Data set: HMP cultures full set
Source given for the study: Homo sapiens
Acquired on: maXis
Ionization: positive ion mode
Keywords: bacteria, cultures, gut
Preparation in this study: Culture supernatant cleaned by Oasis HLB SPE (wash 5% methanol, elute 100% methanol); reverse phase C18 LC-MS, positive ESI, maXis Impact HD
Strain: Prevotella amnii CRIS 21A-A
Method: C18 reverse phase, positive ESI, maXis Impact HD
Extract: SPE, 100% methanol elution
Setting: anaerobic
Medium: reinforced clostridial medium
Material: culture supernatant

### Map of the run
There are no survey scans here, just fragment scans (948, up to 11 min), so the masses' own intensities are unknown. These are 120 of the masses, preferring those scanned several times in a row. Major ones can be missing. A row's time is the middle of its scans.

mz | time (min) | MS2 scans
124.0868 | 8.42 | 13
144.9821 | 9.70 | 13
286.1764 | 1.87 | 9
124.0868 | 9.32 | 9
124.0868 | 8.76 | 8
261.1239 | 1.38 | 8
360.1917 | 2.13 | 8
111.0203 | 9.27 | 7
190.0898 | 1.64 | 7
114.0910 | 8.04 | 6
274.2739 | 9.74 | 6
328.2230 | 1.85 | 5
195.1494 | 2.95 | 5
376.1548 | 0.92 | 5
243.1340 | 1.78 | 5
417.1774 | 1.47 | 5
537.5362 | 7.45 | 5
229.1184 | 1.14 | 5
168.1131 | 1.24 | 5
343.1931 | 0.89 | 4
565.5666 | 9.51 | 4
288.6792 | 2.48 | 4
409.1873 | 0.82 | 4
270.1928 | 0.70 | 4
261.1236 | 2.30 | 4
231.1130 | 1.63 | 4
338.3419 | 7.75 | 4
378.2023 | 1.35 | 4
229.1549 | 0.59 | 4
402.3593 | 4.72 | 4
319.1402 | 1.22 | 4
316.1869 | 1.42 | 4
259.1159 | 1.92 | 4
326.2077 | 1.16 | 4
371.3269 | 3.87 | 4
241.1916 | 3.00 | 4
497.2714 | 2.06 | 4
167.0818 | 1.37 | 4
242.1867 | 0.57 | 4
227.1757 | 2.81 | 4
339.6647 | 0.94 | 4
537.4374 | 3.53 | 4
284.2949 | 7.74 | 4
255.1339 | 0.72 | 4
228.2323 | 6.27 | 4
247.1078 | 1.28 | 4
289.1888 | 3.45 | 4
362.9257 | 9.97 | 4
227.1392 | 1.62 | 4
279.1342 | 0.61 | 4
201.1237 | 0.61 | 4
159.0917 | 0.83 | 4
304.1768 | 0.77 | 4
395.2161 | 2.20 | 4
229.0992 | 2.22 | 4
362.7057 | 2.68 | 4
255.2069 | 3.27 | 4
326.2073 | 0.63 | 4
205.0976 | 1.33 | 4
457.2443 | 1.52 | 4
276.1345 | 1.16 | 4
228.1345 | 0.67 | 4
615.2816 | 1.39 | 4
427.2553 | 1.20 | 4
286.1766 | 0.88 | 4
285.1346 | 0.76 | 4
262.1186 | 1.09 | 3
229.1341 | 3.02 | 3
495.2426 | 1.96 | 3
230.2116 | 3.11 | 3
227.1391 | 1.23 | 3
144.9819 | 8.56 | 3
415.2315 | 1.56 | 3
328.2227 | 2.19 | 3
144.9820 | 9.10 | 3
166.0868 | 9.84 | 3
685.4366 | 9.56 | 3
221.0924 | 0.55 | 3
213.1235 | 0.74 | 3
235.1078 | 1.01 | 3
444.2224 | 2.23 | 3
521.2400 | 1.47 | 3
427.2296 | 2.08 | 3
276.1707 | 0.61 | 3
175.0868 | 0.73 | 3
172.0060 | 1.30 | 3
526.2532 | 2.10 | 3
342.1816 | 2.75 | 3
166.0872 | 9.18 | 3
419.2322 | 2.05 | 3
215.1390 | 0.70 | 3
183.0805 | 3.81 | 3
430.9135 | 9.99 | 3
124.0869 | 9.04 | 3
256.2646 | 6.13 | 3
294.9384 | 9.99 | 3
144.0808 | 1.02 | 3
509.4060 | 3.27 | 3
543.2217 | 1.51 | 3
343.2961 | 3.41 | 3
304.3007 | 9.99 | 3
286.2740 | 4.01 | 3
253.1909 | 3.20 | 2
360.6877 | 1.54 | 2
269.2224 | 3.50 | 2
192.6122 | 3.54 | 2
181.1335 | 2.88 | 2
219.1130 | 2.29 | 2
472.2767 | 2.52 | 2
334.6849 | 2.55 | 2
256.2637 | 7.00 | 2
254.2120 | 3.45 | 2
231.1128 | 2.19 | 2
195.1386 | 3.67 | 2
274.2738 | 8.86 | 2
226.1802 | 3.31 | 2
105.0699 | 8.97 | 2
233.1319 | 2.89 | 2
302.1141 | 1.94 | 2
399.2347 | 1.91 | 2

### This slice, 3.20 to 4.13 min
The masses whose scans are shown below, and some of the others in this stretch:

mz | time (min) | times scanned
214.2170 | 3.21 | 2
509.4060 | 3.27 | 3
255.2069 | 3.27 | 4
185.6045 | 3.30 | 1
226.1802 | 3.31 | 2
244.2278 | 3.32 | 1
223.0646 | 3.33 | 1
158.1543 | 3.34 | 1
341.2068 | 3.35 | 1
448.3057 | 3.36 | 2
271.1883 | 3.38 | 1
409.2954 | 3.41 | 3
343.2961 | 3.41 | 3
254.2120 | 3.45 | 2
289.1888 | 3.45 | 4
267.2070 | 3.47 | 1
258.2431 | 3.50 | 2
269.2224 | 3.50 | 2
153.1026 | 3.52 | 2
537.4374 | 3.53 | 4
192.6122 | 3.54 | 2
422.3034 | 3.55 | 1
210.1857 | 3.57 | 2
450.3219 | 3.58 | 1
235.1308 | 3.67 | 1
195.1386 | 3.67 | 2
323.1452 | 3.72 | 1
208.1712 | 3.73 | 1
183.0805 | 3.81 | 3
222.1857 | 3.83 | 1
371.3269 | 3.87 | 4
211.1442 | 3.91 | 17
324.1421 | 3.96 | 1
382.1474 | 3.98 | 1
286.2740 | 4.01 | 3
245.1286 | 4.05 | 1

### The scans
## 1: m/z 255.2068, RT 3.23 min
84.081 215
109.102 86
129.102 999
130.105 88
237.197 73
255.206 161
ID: The ion is C14H27N2O2+. Confidence 1.00. Likely class: Carboxylic acids and derivatives.
Peak formulas, by exact mass:
84.081 = C5H10N+
109.102 = C8H13+
129.102 = C6H13N2O+
237.197 = C14H25N2O+ (loss of H2O)
255.206 = precursor

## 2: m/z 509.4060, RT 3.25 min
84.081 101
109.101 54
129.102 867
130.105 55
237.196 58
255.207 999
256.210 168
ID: The ion is C28H53N4O4+. Confidence 0.99.
Peak formulas, by exact mass:
84.081 = C5H10N+
109.101 = C8H13+
129.102 = C6H13N2O+
237.196 = C14H25N2O+
255.207 = C14H27N2O2+

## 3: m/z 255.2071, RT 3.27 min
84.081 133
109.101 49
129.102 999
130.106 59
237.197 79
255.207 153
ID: The ion is C14H27N2O2+. Confidence 1.00.
Peak formulas, by exact mass:
84.081 = C5H10N+
109.101 = C8H13+
129.102 = C6H13N2O+
237.197 = C14H25N2O+ (loss of H2O)
255.207 = precursor

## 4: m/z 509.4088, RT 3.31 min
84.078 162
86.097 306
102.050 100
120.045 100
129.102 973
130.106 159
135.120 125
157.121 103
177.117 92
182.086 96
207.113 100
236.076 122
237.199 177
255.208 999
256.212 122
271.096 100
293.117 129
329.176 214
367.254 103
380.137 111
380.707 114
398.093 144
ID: Ion formula probably C28H53N4O4+. This scan alone may not settle the call. Confidence 0.89.
Peak formulas, by exact mass:
86.097 = C5H12N+
120.045 = C7H6NO+
129.102 = C6H13N2O+
157.121 = C9H17O2+
207.113 = C11H15N2O2+
255.208 = C14H27N2O2+

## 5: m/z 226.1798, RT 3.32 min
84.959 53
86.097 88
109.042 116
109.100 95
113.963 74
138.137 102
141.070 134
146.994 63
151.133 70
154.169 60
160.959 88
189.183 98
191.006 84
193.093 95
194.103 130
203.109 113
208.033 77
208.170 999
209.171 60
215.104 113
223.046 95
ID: The ion is C13H24NO2+. Confidence 0.97.
Peak formulas, by exact mass:
86.097 = C5H12N+
208.170 = C13H22NO+ (loss of H2O)

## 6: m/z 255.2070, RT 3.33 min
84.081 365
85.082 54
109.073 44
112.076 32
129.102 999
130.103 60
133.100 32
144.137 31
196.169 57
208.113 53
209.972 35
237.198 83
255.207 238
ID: Candidate ion formulas, none certain: C14H27N2O2+ 0.88. If C14H27N2O2+: fragment formulas: 196.169 C12H22NO+, 129.102 C6H13N2O+, 84.081 C5H10N+. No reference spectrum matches.

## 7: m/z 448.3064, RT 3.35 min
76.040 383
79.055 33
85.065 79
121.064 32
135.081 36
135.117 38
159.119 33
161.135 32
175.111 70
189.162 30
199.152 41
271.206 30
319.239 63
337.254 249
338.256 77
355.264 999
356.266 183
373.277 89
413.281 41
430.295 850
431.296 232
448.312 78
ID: Ion C26H42NO5+, likely [M+H]+ of C26H41NO5; structure open. Confidence 0.95. Likely class: Steroids and steroid derivatives.
Ranked candidates for C26H41NO5 [M+H]+:
7-oxo-glycolithocholate, CC(CCC(=O)NCC(=O)O)C1CCC2C3C(=O)CC4CC(O)CCC4(C)C3CCC12C: 0.13
CC(CCC(=O)NCC(=O)O)C1CCC2C3CC(=O)C4CC(O)CCC4(C)C3CCC12C (in silico): 0.04
not listed: 0.83
Peak formulas, by exact mass:
76.040 = C2H6NO2+
85.065 = C5H9O+
175.111 = C12H15O+
337.254 = C24H33O+
355.264 = C24H35O2+ (loss of C2H7NO3)
430.295 = C26H40NO4+ (loss of H2O)

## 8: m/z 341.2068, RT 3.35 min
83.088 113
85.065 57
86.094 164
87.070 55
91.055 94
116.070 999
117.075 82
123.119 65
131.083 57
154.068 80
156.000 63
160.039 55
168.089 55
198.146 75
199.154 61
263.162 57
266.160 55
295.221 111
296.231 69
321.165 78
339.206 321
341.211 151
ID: Ion C17H29N2O5+, likely [M+H]+ of C17H28N2O5; structure open. Confidence 0.83.
Peak formulas, by exact mass:
85.065 = C5H9O+
91.055 = C7H7+
116.070 = C5H10NO2+
160.039 = C9H6NO2+

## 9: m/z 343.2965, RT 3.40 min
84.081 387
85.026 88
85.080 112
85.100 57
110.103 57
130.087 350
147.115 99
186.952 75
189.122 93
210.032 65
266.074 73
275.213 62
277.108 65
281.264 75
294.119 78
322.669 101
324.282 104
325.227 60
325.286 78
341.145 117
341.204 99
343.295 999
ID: The ion is C19H39N2O3+.

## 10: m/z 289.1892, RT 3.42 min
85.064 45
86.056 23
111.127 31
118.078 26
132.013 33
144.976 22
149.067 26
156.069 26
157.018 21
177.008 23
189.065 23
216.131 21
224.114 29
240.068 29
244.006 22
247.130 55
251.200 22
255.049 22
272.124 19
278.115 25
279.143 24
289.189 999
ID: Ion formula probably C15H26N2NaO2+. This ion alone may not settle the call.

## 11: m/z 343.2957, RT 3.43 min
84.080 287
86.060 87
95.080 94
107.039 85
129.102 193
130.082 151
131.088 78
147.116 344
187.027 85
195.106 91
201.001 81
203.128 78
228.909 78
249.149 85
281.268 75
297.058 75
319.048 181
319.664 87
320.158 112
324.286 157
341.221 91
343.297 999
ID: The ion is C19H39N2O3+.

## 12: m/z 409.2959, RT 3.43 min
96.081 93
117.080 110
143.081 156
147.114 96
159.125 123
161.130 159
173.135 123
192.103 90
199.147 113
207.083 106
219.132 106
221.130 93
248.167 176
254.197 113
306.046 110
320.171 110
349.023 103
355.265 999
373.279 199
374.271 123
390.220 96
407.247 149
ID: Ion formula probably C24H41O5+. Much of the strong signal is not assigned to this ion.

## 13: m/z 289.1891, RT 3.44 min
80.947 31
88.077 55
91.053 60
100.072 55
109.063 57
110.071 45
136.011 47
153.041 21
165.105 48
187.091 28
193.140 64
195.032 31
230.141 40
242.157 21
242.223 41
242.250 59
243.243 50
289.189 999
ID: Ion formula probably C15H26N2NaO2+. This ion alone may not settle the call.

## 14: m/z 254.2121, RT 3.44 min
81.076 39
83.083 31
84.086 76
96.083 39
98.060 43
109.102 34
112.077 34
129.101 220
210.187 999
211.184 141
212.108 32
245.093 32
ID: Ion formula probably C15H28NO2+. Confidence 0.81.
Peak formulas, by exact mass:
98.060 = C5H8NO+
210.187 = C13H24NO+ (loss of C2H4O)

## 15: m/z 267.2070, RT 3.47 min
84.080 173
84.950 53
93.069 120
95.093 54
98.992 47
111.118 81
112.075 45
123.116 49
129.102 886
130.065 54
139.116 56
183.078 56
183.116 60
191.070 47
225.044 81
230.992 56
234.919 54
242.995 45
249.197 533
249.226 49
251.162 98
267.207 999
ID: Ion C15H27N2O2+, likely [M+H]+ of C15H26N2O2; structure open. Confidence 0.90. Likely class: Carboxylic acids and derivatives.
Peak formulas, by exact mass:
84.080 = C5H10N+
93.069 = C7H9+
111.118 = C8H15+
112.075 = C6H10NO+
123.116 = C9H15+
129.102 = C6H13N2O+
130.065 = C9H8N+
249.197 = C15H25N2O+ (loss of H2O)
267.207 = precursor

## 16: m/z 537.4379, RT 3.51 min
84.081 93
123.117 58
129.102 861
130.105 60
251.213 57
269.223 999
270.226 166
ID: The ion is C30H57N4O4+. Confidence 0.99. Likely class: Carboxylic acids and derivatives.
Peak formulas, by exact mass:
84.081 = C5H10N+
123.117 = C9H15+
129.102 = C6H13N2O+
251.213 = C15H27N2O+
269.223 = C15H29N2O2+

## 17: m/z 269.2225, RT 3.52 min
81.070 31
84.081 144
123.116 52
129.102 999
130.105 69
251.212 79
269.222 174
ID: The ion is C15H29N2O2+. Confidence 0.99.
Peak formulas, by exact mass:
84.081 = C5H10N+
123.116 = C9H15+
129.102 = C6H13N2O+
251.212 = C15H27N2O+ (loss of H2O)
269.222 = precursor

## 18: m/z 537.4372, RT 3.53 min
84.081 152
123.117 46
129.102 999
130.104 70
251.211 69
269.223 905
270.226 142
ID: The ion is C30H57N4O4+. Confidence 0.99.
Peak formulas, by exact mass:
84.081 = C5H10N+
123.117 = C9H15+
129.102 = C6H13N2O+
251.211 = C15H27N2O+
269.223 = C15H29N2O2+

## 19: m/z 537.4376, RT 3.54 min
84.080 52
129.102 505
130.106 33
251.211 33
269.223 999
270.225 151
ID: The ion is C30H57N4O4+. Confidence 0.99.
Peak formulas, by exact mass:
84.080 = C5H10N+
129.102 = C6H13N2O+
269.223 = C15H29N2O2+

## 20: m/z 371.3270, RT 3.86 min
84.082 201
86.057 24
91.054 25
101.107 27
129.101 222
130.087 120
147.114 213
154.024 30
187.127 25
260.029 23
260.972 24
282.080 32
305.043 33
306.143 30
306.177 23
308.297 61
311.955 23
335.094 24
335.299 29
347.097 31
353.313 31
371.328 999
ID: The ion is C21H43N2O3+. Confidence 0.99.
Peak formulas, by exact mass:
84.082 = C5H10N+
91.054 = C7H7+
101.107 = C5H13N2+
129.101 = C6H13N2O+
130.087 = C6H12NO2+
147.114 = C6H15N2O2+
353.313 = C21H41N2O2+ (loss of H2O)
371.328 = precursor

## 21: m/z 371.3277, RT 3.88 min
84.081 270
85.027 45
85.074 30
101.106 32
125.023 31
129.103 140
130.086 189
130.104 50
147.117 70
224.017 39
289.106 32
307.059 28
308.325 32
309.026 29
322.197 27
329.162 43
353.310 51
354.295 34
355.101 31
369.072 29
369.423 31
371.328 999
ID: The ion is C21H43N2O3+. Confidence 0.96.
Peak formulas, by exact mass:
84.081 = C5H10N+
85.027 = C4H5O2+
101.106 = C5H13N2+
125.023 = C6H5O3+
129.103 = C6H13N2O+
130.086 = C6H12NO2+
147.117 = C11H15+
371.328 = precursor

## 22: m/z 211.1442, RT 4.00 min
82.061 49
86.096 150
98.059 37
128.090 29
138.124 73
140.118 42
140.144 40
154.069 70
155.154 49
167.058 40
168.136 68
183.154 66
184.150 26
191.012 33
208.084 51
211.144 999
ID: [M+H]+ of C11H18N2O2; a weak lead is Cyclo(proline-leucine), CC(C)CC1NC(=O)C2CCCN2C1=O or something close to it.

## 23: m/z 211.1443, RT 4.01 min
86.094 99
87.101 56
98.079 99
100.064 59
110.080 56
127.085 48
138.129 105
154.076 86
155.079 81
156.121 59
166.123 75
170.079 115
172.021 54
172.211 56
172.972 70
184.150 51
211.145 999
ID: Ion C11H19N2O2+, likely [M+H]+ of C11H18N2O2; structure open.

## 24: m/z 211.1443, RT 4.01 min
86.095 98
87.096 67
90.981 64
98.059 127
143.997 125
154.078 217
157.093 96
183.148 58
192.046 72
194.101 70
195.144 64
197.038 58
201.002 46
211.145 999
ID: The ion is C11H19N2O2+.

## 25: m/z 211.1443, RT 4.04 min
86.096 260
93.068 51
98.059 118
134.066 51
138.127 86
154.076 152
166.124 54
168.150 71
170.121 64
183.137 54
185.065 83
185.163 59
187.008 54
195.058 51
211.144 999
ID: Ion C11H19N2O2+, likely [M+H]+ of C11H18N2O2; structure open.

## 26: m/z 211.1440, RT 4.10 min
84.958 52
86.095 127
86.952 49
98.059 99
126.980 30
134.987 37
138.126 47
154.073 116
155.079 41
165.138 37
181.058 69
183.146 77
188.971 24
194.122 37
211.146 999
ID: [M+H]+ of C11H18N2O2; a weak lead is Cyclo(proline-leucine), CC(C)CC1NC(=O)C2CCCN2C1=O or something close to it.

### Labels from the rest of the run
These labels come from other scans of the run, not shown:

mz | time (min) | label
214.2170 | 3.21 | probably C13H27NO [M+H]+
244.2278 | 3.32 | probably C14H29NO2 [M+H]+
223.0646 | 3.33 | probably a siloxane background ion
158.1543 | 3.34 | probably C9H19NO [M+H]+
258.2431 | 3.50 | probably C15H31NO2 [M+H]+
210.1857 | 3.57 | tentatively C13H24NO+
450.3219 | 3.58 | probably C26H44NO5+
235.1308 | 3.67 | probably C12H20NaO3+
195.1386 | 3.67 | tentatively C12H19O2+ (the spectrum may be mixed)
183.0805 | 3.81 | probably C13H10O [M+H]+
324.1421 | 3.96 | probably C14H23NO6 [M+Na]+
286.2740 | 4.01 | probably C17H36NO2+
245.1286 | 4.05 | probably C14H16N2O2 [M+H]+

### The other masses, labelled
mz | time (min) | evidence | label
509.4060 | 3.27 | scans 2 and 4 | C28H53N4O4+
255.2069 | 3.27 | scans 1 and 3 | C14H27N2O2+
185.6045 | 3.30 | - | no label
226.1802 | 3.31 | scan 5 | C13H24NO2+
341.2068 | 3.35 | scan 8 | probably C17H28N2O5 [M+H]+
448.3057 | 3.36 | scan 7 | probably C26H41NO5 [M+H]+
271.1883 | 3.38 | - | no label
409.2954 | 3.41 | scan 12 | tentatively C24H41O5+ (the spectrum may be mixed)
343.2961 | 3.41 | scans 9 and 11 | probably C19H39N2O3+
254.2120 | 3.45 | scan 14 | tentatively C15H28NO2+
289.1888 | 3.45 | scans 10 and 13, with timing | probably [M+Na]+ of the molecule that gives 267.2070 (C15H26N2O2)
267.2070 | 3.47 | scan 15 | probably C15H26N2O2 [M+H]+
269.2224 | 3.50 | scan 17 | C15H29N2O2+
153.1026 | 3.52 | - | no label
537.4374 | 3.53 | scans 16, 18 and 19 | C30H57N4O4+
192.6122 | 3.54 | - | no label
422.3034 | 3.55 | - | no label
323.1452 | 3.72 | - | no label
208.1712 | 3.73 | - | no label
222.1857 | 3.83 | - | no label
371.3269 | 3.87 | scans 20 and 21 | C21H43N2O3+
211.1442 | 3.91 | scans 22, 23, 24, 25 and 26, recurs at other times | tentatively Cyclo(proline-leucine) or an isomer, C11H18N2O2 [M+H]+ (perhaps background, or a peak's tail)
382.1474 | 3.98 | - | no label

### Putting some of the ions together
- At 3.47 min, 2 masses probably come from one molecule, C15H26N2O2: 267.2070 [M+H]+ and 289.1888 [M+Na]+.